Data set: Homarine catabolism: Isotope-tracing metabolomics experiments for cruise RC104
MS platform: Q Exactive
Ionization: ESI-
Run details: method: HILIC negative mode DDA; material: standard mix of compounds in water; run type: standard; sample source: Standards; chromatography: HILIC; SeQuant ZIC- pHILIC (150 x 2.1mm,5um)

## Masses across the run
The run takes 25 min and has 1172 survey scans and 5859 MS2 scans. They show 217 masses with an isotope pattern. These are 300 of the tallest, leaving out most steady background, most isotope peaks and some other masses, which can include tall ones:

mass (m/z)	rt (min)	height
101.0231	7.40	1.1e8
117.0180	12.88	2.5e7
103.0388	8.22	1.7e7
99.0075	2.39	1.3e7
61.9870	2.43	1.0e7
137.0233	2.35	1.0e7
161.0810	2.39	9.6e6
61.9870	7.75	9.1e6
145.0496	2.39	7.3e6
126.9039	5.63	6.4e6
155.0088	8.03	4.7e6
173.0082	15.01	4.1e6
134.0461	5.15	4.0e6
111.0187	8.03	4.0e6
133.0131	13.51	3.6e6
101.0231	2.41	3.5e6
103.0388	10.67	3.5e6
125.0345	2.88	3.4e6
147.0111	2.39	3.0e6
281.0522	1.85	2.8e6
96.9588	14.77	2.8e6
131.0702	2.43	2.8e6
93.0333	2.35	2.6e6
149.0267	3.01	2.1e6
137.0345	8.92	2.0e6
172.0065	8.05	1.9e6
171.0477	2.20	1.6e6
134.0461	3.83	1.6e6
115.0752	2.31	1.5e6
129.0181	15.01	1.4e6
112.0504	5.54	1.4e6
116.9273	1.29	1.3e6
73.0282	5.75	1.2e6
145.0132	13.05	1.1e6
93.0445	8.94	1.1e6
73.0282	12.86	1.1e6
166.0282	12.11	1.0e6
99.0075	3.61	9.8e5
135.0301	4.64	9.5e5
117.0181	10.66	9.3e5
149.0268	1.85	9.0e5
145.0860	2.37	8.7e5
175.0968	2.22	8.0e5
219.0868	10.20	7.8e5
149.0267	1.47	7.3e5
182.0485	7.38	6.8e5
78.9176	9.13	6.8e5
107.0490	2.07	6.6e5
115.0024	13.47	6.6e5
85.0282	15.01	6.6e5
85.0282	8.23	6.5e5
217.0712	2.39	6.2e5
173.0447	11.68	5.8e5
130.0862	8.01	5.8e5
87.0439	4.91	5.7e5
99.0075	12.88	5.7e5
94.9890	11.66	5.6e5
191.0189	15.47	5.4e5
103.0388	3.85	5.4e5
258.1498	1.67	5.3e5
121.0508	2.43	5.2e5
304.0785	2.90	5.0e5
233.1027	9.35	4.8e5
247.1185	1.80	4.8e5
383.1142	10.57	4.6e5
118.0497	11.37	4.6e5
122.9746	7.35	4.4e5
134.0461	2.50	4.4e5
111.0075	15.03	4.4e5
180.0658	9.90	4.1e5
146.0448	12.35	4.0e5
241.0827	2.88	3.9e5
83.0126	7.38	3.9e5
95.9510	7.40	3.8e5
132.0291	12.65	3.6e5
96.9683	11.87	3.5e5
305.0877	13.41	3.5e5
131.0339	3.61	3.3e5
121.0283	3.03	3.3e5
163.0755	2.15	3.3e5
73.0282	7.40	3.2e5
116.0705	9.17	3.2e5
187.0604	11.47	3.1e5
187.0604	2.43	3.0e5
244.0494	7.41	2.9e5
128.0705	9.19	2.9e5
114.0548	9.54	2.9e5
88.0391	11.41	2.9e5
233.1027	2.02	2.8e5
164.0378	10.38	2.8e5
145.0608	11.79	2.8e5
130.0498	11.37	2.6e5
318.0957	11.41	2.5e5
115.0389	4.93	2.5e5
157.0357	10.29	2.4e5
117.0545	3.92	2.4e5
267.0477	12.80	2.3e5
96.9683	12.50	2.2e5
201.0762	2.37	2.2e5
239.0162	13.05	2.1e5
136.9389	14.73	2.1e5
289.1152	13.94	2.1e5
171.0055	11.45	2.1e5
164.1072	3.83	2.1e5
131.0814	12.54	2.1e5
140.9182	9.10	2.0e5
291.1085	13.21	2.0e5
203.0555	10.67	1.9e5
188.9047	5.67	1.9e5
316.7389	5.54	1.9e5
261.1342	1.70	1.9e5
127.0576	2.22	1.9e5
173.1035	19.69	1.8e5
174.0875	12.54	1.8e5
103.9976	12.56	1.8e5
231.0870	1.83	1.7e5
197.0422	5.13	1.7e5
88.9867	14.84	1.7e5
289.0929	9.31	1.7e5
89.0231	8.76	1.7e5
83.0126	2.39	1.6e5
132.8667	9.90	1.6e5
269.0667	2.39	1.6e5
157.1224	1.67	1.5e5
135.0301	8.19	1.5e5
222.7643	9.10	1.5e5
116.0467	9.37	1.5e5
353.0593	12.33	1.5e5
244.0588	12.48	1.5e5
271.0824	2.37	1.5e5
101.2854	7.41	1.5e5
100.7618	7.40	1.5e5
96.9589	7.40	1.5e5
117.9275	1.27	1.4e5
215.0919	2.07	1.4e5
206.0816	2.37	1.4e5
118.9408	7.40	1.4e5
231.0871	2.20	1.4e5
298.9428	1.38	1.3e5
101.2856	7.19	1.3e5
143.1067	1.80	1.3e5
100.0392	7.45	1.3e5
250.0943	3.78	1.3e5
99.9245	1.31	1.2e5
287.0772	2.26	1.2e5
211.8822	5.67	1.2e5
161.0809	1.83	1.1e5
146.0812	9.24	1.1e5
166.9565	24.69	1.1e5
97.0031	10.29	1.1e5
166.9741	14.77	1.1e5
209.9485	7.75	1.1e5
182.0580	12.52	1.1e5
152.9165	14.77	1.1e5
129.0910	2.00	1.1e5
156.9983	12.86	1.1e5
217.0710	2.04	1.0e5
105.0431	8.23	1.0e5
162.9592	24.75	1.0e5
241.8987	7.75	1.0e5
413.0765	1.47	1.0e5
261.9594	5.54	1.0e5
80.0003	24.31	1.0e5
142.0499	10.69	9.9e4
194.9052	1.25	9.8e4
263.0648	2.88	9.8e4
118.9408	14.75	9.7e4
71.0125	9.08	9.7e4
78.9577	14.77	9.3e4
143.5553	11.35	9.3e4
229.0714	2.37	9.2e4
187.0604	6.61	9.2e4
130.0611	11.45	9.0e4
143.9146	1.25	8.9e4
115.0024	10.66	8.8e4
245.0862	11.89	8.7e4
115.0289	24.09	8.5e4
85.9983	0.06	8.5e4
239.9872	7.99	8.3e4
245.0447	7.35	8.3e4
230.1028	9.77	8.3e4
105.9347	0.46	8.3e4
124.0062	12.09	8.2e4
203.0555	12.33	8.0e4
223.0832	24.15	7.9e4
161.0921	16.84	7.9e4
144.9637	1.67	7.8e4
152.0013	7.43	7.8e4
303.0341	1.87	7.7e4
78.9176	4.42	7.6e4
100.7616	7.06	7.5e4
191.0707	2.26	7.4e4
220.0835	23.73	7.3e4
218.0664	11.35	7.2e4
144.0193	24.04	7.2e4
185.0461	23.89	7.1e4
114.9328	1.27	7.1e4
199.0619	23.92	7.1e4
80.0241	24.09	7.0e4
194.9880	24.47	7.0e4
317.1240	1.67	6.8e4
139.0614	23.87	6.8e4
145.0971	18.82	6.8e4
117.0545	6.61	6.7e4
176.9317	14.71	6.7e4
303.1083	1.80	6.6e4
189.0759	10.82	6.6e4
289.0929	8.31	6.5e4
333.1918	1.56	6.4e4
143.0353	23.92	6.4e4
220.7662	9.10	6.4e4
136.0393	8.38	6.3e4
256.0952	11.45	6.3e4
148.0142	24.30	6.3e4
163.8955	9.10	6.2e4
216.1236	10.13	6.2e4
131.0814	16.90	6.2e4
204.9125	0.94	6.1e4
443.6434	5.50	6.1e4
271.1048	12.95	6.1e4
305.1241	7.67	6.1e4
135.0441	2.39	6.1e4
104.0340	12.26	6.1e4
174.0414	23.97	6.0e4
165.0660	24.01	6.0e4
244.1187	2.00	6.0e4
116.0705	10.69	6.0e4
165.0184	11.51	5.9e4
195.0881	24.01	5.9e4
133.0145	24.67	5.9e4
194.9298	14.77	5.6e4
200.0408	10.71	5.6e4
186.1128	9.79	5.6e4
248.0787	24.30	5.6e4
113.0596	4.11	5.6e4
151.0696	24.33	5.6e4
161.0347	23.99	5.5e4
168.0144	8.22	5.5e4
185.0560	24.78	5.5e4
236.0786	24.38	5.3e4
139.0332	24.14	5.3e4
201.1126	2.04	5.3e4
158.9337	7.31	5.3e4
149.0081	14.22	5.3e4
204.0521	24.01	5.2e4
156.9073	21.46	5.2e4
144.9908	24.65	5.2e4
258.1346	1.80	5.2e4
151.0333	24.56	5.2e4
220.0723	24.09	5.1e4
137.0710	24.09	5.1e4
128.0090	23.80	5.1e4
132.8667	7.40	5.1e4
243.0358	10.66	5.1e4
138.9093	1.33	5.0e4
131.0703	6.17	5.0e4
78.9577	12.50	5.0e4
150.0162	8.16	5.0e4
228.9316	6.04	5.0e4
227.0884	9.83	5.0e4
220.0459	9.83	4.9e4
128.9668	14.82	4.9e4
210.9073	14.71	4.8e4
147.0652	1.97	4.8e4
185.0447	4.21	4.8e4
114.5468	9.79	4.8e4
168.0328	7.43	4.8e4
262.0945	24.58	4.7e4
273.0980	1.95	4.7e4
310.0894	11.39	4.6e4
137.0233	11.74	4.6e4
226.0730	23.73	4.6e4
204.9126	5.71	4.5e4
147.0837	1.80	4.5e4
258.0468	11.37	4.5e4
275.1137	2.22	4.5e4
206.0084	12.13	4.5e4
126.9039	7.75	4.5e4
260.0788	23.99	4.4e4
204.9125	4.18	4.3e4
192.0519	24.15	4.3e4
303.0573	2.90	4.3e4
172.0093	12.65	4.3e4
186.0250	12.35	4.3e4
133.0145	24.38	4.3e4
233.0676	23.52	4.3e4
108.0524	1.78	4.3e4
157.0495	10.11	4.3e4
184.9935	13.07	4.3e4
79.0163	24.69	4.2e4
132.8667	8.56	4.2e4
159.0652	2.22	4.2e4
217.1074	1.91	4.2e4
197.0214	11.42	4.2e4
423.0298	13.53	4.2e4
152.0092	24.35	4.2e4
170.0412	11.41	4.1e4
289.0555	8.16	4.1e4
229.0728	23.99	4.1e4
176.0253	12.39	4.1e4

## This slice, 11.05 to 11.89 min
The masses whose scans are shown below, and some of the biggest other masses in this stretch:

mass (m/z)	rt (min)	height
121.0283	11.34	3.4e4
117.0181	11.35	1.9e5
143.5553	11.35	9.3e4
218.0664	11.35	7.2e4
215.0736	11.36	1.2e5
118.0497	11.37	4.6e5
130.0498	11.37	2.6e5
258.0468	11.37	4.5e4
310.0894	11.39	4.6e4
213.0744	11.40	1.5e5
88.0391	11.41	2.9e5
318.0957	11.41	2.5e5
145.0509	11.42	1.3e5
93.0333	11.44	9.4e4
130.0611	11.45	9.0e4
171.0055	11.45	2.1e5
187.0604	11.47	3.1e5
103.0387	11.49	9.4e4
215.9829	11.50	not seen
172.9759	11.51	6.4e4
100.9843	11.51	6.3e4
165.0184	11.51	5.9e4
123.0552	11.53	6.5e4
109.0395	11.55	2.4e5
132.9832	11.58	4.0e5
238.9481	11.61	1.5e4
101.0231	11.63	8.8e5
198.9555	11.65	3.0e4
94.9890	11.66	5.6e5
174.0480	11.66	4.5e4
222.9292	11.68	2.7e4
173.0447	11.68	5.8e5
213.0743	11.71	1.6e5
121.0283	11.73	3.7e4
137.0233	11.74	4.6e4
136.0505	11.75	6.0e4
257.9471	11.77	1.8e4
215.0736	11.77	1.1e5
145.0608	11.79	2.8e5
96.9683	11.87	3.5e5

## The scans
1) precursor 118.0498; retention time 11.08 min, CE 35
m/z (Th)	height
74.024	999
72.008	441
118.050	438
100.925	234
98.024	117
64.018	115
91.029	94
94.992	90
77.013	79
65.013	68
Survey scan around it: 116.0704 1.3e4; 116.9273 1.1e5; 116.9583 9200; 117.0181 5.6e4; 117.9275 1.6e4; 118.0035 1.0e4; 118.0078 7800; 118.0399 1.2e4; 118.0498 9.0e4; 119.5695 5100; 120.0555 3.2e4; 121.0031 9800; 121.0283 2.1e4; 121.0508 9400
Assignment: Composition C4H8NO3-; not identified further. (p = 1.00). Class: Carboxylic acids and derivatives.
Peak formulas, by exact mass:
64.018 C4H2N- loss of 3 H2O
72.008 C2H2NO2- loss of C2H6O
74.024 C2H4NO2- loss of C2H4O
118.050 precursor

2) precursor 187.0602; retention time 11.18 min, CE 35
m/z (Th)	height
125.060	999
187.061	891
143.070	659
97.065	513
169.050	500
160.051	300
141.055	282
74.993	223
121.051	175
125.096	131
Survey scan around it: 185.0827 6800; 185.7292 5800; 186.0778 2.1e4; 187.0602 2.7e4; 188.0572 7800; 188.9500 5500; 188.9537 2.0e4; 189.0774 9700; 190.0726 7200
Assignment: Composition C8H11O5-; not identified further. (p = 1.00).
Peak formulas, by exact mass:
97.065 C6H9O- loss of C2H2O4
125.060 C7H9O2- loss of CH2O3
141.055 C7H9O3- loss of CH2O2
143.070 C7H11O3- loss of CO2
169.050 C8H9O4- loss of H2O
187.061 precursor

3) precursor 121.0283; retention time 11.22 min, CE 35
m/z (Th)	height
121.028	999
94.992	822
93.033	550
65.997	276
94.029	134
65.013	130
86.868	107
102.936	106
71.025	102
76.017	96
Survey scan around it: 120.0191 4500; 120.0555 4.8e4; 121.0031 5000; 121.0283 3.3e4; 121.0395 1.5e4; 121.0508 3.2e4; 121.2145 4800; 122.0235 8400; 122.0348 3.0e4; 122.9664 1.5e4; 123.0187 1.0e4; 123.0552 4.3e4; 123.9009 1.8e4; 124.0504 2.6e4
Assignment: Neutral losses: CO to 93.033. The spectrum may be mixed.

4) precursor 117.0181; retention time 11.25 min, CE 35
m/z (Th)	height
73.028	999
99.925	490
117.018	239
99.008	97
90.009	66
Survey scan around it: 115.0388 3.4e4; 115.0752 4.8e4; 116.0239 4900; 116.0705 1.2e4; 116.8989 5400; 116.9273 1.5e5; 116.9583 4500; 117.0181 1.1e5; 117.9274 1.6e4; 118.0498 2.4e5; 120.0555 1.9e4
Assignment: Likely formula C4H6O4 ([M-H]-, ion C4H5O4-). (p = 0.99).
Candidates for C4H6O4 [M-H]-, with the chance of each:
Succinic acid, O=C(O)CCC(=O)O 0.38
something else 0.62
Peak formulas, by exact mass:
73.028 C3H5O2- loss of CO2
99.008 C4H3O3- loss of H2O
117.018 precursor

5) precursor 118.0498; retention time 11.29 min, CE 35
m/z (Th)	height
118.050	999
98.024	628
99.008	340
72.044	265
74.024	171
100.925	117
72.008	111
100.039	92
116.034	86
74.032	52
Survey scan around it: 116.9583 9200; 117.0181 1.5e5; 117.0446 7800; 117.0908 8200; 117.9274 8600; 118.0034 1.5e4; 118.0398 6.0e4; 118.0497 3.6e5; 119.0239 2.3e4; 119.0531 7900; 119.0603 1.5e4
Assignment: Composition C4H8NO3-; not identified further.

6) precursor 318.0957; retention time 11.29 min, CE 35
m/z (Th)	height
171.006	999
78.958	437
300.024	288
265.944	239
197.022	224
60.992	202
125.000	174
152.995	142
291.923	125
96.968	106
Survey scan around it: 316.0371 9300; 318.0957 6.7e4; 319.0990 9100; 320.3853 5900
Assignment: Candidate ion formulas, none certain: C9H21NO9P- 0.30.

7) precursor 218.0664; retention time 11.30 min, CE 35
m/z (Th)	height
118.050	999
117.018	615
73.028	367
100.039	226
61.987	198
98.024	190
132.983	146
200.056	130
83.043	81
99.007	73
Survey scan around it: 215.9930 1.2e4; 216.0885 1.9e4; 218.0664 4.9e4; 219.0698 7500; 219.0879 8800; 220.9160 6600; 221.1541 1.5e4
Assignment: Composition C8H12NO6-; not identified further. (p = 1.00).
Peak formulas, by exact mass:
73.028 C3H5O2- loss of C5H7NO4
98.024 C4H4NO2- loss of C4H8O4
99.007 C4H3O3- loss of C4H9NO3
100.039 C4H6NO2- loss of C4H6O4
117.018 C4H5O4- loss of C4H7NO2
118.050 C4H8NO3- loss of C4H4O3
200.056 C8H10NO5- loss of H2O

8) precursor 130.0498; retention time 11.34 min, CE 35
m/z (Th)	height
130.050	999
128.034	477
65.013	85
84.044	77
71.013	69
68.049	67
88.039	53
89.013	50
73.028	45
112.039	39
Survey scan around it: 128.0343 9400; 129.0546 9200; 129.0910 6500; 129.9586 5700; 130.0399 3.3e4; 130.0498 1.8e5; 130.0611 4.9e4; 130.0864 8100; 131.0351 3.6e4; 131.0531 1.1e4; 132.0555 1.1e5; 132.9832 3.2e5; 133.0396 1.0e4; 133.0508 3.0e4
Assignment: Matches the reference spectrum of 4-hydroxyproline. Formula C5H9NO3, ion [M-H]-, structure O=C(O)C1CC(O)CN1. No standard was run, so an isomer is possible.
Peak formulas, by exact mass:
68.049 C4H6N- loss of CH2O3
71.013 C3H3O2- loss of C2H5NO
73.028 C3H5O2- loss of C2H3NO
84.044 C4H6NO- loss of CH2O2
112.039 C5H6NO2- loss of H2O
130.050 precursor

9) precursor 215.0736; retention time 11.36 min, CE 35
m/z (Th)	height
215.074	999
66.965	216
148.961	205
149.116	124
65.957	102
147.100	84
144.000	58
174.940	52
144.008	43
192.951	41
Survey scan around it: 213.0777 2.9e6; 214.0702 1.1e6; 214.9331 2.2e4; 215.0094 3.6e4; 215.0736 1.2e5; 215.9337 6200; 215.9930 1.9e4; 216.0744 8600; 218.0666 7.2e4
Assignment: Unknown.

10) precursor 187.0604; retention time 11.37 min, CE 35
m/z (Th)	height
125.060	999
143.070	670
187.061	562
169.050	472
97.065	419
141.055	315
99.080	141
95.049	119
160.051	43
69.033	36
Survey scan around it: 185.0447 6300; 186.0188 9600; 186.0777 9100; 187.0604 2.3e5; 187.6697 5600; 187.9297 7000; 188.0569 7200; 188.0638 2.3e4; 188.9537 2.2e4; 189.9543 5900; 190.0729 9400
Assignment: Composition C8H11O5-; not identified further. (p = 1.00).
Peak formulas, by exact mass:
95.049 C6H7O- loss of C2H4O4
97.065 C6H9O- loss of C2H2O4
99.080 C6H11O- loss of C2O4
125.060 C7H9O2- loss of CH2O3
141.055 C7H9O3- loss of CH2O2
143.070 C7H11O3- loss of CO2
169.050 C8H9O4- loss of H2O
187.061 precursor

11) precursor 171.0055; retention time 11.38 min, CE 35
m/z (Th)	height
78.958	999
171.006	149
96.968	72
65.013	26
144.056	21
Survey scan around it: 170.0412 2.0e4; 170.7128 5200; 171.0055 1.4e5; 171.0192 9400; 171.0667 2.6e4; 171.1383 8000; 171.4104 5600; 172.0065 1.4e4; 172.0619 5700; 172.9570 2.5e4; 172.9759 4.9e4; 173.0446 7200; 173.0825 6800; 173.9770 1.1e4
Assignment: Likely formula C3H9O6P ([M-H]-, ion C3H8O6P-). (p = 0.91).
Candidates for C3H9O6P [M-H]-, with the chance of each:
Glycerol 3-phosphate, O=P(O)(O)OCC(O)CO 0.49
Glycerol 2-phosphate, O=P(O)(O)OC(CO)CO 0.17
1,1-dihydroxypropan-2-yl dihydrogen phosphate, CC(OP(=O)(O)O)C(O)O 0.05
something else 0.29
Peak formulas, by exact mass:
78.958 O3P- loss of C3H8O3
96.968 H2O4P- loss of C3H6O2
171.006 precursor

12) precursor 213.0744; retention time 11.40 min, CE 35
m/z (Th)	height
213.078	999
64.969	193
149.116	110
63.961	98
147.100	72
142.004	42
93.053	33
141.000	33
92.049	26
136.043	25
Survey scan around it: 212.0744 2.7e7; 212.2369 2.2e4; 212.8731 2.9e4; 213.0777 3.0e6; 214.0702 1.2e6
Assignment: Low-mass fragments fit 92.049 C6H6N-. The spectrum may be mixed.

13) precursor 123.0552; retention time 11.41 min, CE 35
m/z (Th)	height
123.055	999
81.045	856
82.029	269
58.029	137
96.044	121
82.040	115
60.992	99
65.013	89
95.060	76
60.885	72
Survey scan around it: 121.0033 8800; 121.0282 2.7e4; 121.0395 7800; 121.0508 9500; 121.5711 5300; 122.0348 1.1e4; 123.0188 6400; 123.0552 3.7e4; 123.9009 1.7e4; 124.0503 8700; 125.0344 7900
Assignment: Neutral losses: HCN to 96.044, C2H2O to 81.045. Low-mass fragments fit 95.060 C5H7N2-, 82.040 C3H4N3-, 82.029 C4H4NO-, 81.045 C4H5N2-.

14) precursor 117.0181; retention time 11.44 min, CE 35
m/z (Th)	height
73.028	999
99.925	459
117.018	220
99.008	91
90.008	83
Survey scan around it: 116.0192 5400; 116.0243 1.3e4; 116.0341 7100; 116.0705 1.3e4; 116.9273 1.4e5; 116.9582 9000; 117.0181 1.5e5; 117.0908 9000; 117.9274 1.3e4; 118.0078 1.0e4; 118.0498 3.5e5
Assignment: Likely formula C4H6O4 ([M-H]-, ion C4H5O4-). (p = 0.99).
Candidates for C4H6O4 [M-H]-, with the chance of each:
Succinic acid, O=C(O)CCC(=O)O 0.38
something else 0.62
Peak formulas, by exact mass:
73.028 C3H5O2- loss of CO2
99.008 C4H3O3- loss of H2O
117.018 precursor

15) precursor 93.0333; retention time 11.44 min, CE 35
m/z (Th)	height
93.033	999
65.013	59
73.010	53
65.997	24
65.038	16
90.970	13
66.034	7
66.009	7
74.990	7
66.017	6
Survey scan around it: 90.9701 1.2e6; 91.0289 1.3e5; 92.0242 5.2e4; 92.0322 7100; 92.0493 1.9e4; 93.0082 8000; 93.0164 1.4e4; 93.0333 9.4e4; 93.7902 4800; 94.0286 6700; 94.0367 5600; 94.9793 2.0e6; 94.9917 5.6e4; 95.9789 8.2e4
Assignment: Neutral losses: CO to 65.038. Low-mass fragments fit 65.038 C5H5-.

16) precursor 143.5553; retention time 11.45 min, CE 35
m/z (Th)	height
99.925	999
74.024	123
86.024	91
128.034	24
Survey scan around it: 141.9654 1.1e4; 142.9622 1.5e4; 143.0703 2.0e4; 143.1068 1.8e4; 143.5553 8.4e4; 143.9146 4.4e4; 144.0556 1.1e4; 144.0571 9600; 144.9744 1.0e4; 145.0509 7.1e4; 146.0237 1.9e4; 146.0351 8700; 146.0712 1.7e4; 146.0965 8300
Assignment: Unassigned.

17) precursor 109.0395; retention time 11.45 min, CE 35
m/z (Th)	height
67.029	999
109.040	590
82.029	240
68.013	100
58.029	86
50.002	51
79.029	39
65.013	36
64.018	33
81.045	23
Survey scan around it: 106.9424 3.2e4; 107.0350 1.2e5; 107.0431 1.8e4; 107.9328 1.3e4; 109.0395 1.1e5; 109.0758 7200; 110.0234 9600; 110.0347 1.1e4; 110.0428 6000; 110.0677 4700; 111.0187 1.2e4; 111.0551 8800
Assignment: Neutral losses: HCN to 82.029, C2H2O to 67.029. Low-mass fragments fit 82.029 C4H4NO-, 68.013 C3H2NO-, 67.029 C3H3N2-.

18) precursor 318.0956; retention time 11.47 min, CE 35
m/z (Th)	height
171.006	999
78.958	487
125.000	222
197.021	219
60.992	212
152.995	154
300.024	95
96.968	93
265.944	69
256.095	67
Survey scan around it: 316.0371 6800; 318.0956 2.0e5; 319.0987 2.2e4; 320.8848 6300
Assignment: Candidate ion formulas, none certain: C9H21NO9P- 0.65. Under C9H21NO9P-: assigned ions: 256.095 C8H19NO6P-, 197.021 C5H10O6P-, 171.006 C3H8O6P-, 152.995 C3H6O5P-, 125.000 C2H6O4P-, 96.968 H2O4P-, 78.958 O3P-, 60.992 CHO3-.

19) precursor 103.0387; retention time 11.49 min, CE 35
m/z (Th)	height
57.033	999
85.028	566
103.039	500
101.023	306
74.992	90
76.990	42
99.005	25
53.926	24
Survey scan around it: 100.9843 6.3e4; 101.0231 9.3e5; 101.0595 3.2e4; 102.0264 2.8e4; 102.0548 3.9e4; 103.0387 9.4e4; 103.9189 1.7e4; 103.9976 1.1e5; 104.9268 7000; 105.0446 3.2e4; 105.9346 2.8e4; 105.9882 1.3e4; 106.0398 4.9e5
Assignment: Composition C4H7O3-; not identified further. (p = 0.92).
Peak formulas, by exact mass:
57.033 C3H5O- loss of CH2O2
85.028 C4H5O2- loss of H2O
103.039 precursor

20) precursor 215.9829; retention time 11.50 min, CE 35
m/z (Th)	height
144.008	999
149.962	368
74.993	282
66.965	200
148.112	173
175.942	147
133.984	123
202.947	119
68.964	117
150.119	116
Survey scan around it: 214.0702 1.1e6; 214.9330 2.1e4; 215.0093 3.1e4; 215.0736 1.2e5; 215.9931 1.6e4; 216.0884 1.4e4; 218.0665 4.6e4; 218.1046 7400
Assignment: Unassigned.

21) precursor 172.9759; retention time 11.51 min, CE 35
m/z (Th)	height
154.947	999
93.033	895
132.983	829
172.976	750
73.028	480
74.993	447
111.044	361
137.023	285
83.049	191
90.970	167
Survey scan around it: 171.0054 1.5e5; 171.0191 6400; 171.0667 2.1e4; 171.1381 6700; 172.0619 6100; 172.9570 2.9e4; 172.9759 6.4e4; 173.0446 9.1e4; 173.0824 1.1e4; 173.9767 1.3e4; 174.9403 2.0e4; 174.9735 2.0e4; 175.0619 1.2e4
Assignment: Unknown. The spectrum may be mixed.

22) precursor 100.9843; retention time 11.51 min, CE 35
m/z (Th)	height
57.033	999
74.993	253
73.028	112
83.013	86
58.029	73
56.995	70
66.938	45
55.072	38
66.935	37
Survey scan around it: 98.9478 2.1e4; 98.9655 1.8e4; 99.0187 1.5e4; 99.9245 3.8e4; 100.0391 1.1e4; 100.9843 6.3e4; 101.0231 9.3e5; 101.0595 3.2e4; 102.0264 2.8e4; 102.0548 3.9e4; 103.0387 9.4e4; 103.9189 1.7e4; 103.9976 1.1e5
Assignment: No annotation. The spectrum may be mixed.

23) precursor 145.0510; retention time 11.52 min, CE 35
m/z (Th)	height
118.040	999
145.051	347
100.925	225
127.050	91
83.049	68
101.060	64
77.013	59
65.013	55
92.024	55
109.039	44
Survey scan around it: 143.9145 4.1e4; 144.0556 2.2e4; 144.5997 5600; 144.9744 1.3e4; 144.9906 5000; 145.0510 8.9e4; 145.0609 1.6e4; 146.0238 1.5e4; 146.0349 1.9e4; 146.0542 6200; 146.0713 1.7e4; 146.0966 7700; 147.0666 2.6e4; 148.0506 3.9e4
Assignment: Ion formula probably C6H9O4-. A better scan would help confirm this. Some main peaks are unassigned, so the spectrum may be mixed.

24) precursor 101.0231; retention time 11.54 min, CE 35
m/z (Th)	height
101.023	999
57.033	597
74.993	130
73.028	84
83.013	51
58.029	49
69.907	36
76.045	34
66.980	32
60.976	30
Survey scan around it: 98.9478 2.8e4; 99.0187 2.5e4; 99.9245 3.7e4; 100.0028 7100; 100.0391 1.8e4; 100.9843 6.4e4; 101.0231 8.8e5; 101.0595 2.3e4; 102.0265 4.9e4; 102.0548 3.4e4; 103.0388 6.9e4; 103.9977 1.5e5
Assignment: Composition C4H5O3-; not identified further. (p = 0.92).
Peak formulas, by exact mass:
57.033 C3H5O- loss of CO2
73.028 C3H5O2- loss of CO
83.013 C4H3O2- loss of H2O
101.023 precursor

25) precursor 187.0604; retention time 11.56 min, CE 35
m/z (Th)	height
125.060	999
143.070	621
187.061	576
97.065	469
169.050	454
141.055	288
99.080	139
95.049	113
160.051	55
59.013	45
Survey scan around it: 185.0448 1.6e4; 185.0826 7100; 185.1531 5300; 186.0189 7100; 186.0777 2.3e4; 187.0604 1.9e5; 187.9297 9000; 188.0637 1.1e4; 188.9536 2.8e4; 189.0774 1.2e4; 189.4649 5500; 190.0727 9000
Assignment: Composition C8H11O5-; not identified further. (p = 1.00).
Peak formulas, by exact mass:
59.013 C2H3O2- loss of C6H8O3
95.049 C6H7O- loss of C2H4O4
97.065 C6H9O- loss of C2H2O4
99.080 C6H11O- loss of C2O4
125.060 C7H9O2- loss of CH2O3
141.055 C7H9O3- loss of CH2O2
143.070 C7H11O3- loss of CO2
169.050 C8H9O4- loss of H2O
187.061 precursor

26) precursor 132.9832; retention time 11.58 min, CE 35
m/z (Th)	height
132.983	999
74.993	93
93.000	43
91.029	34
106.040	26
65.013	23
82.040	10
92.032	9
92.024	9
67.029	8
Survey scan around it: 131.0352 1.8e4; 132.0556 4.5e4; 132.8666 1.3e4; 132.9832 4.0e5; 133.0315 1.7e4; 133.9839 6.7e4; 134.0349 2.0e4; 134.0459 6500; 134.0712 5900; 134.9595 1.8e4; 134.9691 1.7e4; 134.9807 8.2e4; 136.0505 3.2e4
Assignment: Unknown.

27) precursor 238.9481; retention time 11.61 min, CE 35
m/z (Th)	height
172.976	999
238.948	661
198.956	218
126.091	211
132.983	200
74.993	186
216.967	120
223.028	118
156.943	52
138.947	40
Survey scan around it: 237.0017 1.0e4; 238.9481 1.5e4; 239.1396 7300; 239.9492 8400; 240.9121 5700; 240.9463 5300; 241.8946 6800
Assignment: Reads as inorganic or metal-containing ion. (p = 0.80)

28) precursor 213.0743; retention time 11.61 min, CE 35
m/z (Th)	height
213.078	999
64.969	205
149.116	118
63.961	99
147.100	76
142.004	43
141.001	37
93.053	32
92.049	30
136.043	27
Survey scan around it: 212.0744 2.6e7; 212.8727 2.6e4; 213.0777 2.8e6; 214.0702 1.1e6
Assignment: Low-mass fragments fit 92.049 C6H6N-. The spectrum may be mixed.

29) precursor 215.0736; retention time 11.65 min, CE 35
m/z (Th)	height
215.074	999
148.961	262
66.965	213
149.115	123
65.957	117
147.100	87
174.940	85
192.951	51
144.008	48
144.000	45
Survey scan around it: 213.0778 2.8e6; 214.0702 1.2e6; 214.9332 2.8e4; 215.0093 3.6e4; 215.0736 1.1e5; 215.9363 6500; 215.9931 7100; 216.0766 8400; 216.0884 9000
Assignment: No confident match or formula.

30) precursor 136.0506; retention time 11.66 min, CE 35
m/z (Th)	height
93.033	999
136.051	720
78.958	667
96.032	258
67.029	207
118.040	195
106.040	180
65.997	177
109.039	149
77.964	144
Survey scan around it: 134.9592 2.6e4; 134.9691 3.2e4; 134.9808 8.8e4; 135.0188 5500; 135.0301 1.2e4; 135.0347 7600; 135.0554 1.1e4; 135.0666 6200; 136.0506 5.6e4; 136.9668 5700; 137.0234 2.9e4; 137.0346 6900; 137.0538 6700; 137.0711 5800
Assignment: Likely formula C6H7N3O ([M-H]-, ion C6H6N3O-).

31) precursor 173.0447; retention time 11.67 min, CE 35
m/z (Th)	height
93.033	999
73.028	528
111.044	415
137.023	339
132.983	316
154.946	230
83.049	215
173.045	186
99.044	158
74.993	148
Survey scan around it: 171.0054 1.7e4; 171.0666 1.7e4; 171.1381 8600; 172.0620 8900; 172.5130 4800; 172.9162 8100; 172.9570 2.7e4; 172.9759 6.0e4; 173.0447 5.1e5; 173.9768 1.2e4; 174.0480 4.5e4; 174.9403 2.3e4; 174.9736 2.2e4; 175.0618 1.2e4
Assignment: Composition C7H9O5-; not identified further. (p = 1.00).
Peak formulas, by exact mass:
73.028 C3H5O2- loss of C4H4O3
83.049 C5H7O- loss of C2H2O4
93.033 C6H5O- loss of CH4O4
99.044 C5H7O2- loss of C2H2O3
111.044 C6H7O2- loss of CH2O3
137.023 C7H5O3- loss of 2 H2O
173.045 precursor

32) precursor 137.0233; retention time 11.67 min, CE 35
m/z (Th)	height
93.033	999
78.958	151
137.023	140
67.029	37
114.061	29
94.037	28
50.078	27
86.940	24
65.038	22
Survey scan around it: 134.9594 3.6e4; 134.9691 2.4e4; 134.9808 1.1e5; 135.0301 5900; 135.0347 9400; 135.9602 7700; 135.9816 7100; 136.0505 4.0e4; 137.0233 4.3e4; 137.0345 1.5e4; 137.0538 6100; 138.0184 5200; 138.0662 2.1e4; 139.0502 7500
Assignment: Elutes with scan 31, which has this ion among its fragments, so it may be a piece broken off in the ion source. From this scan alone: Candidate ion formulas, none certain: C7H5O3- 0.84. Neutral losses: CO2 to 93.033.

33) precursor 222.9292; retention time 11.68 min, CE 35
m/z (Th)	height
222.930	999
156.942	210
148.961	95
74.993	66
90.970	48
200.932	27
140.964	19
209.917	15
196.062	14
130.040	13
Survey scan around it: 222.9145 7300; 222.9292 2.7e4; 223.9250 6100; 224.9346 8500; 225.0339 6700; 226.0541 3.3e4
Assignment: Reads as inorganic or metal-containing ion. (p = 0.80)

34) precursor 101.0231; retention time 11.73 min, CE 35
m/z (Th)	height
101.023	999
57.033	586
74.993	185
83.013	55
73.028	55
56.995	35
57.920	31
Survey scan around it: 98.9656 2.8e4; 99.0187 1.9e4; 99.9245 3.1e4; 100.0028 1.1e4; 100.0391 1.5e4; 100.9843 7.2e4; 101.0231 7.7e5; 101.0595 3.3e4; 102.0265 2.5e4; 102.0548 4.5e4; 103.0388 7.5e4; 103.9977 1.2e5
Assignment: Composition C4H5O3-; not identified further. (p = 0.92).
Peak formulas, by exact mass:
57.033 C3H5O- loss of CO2
73.028 C3H5O2- loss of CO
83.013 C4H3O2- loss of H2O
101.023 precursor

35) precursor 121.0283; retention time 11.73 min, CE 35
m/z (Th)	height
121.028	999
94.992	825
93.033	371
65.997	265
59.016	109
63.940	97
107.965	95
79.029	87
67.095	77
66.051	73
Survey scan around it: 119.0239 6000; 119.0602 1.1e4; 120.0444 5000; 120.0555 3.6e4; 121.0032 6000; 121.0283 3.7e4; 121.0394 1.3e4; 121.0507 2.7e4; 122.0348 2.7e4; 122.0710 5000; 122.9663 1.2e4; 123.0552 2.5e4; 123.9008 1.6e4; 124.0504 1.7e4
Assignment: Neutral losses: CO to 93.033. Low-mass fragments fit 79.029 C4H3N2-. The spectrum may be mixed.

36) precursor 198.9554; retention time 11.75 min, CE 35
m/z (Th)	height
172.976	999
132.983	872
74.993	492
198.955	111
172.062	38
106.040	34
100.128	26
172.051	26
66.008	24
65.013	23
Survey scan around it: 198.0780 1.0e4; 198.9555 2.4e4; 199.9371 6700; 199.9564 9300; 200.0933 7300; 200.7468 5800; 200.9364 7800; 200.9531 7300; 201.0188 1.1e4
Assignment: Reads as inorganic or metal-containing ion. (p = 0.80)

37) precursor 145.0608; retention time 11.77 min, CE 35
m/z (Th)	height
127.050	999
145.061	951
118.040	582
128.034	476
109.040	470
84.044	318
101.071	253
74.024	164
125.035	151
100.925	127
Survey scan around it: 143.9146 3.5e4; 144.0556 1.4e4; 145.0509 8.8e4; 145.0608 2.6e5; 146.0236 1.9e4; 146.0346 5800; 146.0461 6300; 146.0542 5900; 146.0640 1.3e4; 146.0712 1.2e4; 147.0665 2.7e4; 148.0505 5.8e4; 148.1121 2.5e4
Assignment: Glutamine, C5H10N2O3, [M-H]-, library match (level 2). SMILES N=C(O)CCC(N)C(=O)O Alternative with the same formula: Ala-gly (CC(N)C(=O)NCC(=O)O).
Peak formulas, by exact mass:
74.024 C2H4NO2- loss of C3H5NO
84.044 C4H6NO- loss of CH3NO2
101.071 C4H9N2O- loss of CO2
109.040 C5H5N2O- loss of 2 H2O
127.050 C5H7N2O2- loss of H2O
128.034 C5H6NO3- loss of NH3
145.061 precursor

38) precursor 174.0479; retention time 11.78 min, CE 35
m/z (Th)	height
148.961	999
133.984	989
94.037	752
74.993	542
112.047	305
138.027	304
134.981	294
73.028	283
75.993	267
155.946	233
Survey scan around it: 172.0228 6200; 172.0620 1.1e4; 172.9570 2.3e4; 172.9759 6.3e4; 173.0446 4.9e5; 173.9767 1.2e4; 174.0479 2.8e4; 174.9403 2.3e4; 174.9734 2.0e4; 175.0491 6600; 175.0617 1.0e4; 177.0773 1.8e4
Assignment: Not annotated.

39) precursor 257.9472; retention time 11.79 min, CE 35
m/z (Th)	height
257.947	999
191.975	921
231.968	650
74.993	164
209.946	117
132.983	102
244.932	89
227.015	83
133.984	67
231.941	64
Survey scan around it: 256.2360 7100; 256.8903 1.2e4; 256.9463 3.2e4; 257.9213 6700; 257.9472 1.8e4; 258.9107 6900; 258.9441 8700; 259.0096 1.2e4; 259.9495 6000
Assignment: Reads as inorganic or metal-containing ion. (p = 0.80)

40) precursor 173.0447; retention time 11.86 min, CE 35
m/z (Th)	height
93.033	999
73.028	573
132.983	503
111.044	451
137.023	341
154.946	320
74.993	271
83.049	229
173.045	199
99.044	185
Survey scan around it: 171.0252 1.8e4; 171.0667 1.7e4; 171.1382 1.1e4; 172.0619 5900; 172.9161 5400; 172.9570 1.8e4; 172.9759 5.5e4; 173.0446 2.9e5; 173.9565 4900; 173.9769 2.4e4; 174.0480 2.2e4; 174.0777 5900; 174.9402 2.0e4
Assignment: Composition C7H9O5-; not identified further. (p = 1.00).
Peak formulas, by exact mass:
73.028 C3H5O2- loss of C4H4O3
83.049 C5H7O- loss of C2H2O4
93.033 C6H5O- loss of CH4O4
99.044 C5H7O2- loss of C2H2O3
111.044 C6H7O2- loss of CH2O3
137.023 C7H5O3- loss of 2 H2O
173.045 precursor

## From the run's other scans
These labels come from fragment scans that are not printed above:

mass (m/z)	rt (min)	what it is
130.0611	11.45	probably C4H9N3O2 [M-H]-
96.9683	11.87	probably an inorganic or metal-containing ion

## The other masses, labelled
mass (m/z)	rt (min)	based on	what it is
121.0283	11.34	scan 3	not assigned
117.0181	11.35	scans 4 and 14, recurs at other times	probably C4H6O4 [M-H]- (perhaps background, or a peak's tail)
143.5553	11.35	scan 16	not assigned
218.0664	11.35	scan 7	C8H12NO6-
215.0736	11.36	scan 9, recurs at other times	not assigned (perhaps background, or a peak's tail)
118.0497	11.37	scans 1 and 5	C4H8NO3-
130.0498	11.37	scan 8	putatively 4-hydroxyproline, C5H9NO3 [M-H]-
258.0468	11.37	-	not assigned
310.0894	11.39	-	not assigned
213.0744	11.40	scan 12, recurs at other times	not assigned (perhaps background, or a peak's tail)
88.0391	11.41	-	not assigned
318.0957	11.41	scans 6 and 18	not assigned
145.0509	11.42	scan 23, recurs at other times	tentatively C6H9O4- (the spectrum may be mixed) (perhaps background, or a peak's tail)
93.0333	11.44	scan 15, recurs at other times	not assigned (perhaps background, or a peak's tail)
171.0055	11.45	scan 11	probably C3H9O6P [M-H]-
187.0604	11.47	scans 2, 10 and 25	C8H11O5-
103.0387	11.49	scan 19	C4H7O3-
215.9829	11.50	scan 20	not assigned
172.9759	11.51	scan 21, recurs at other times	not assigned (perhaps background, or a peak's tail)
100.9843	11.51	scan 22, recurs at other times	not assigned (perhaps background, or a peak's tail)
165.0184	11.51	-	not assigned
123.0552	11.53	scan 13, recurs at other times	not assigned (perhaps background, or a peak's tail)
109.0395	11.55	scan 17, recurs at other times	not assigned (perhaps background, or a peak's tail)
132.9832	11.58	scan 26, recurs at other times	not assigned (perhaps background, or a peak's tail)
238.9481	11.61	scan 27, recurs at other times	probably an inorganic or metal-containing ion (perhaps background, or a peak's tail)
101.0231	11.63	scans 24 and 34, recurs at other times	C4H5O3- (perhaps background, or a peak's tail)
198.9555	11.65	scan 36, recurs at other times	probably an inorganic or metal-containing ion (perhaps background, or a peak's tail)
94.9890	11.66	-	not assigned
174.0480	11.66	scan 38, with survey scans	probably an isotope peak of 173.0447
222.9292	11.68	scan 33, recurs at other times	probably an inorganic or metal-containing ion (perhaps background, or a peak's tail)
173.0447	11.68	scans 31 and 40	C7H9O5-
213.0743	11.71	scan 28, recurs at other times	not assigned (perhaps background, or a peak's tail)
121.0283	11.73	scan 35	not assigned
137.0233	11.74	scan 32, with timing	probably an in-source fragment of the molecule that gives 173.0447 (C7H9O5-)
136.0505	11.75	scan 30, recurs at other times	probably C6H7N3O [M-H]- (perhaps background, or a peak's tail)
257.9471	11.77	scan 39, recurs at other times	probably an inorganic or metal-containing ion (perhaps background, or a peak's tail)
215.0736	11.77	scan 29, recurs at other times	not assigned (perhaps background, or a peak's tail)
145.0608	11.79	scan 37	putatively Glutamine or an isomer, C5H10N2O3 [M-H]-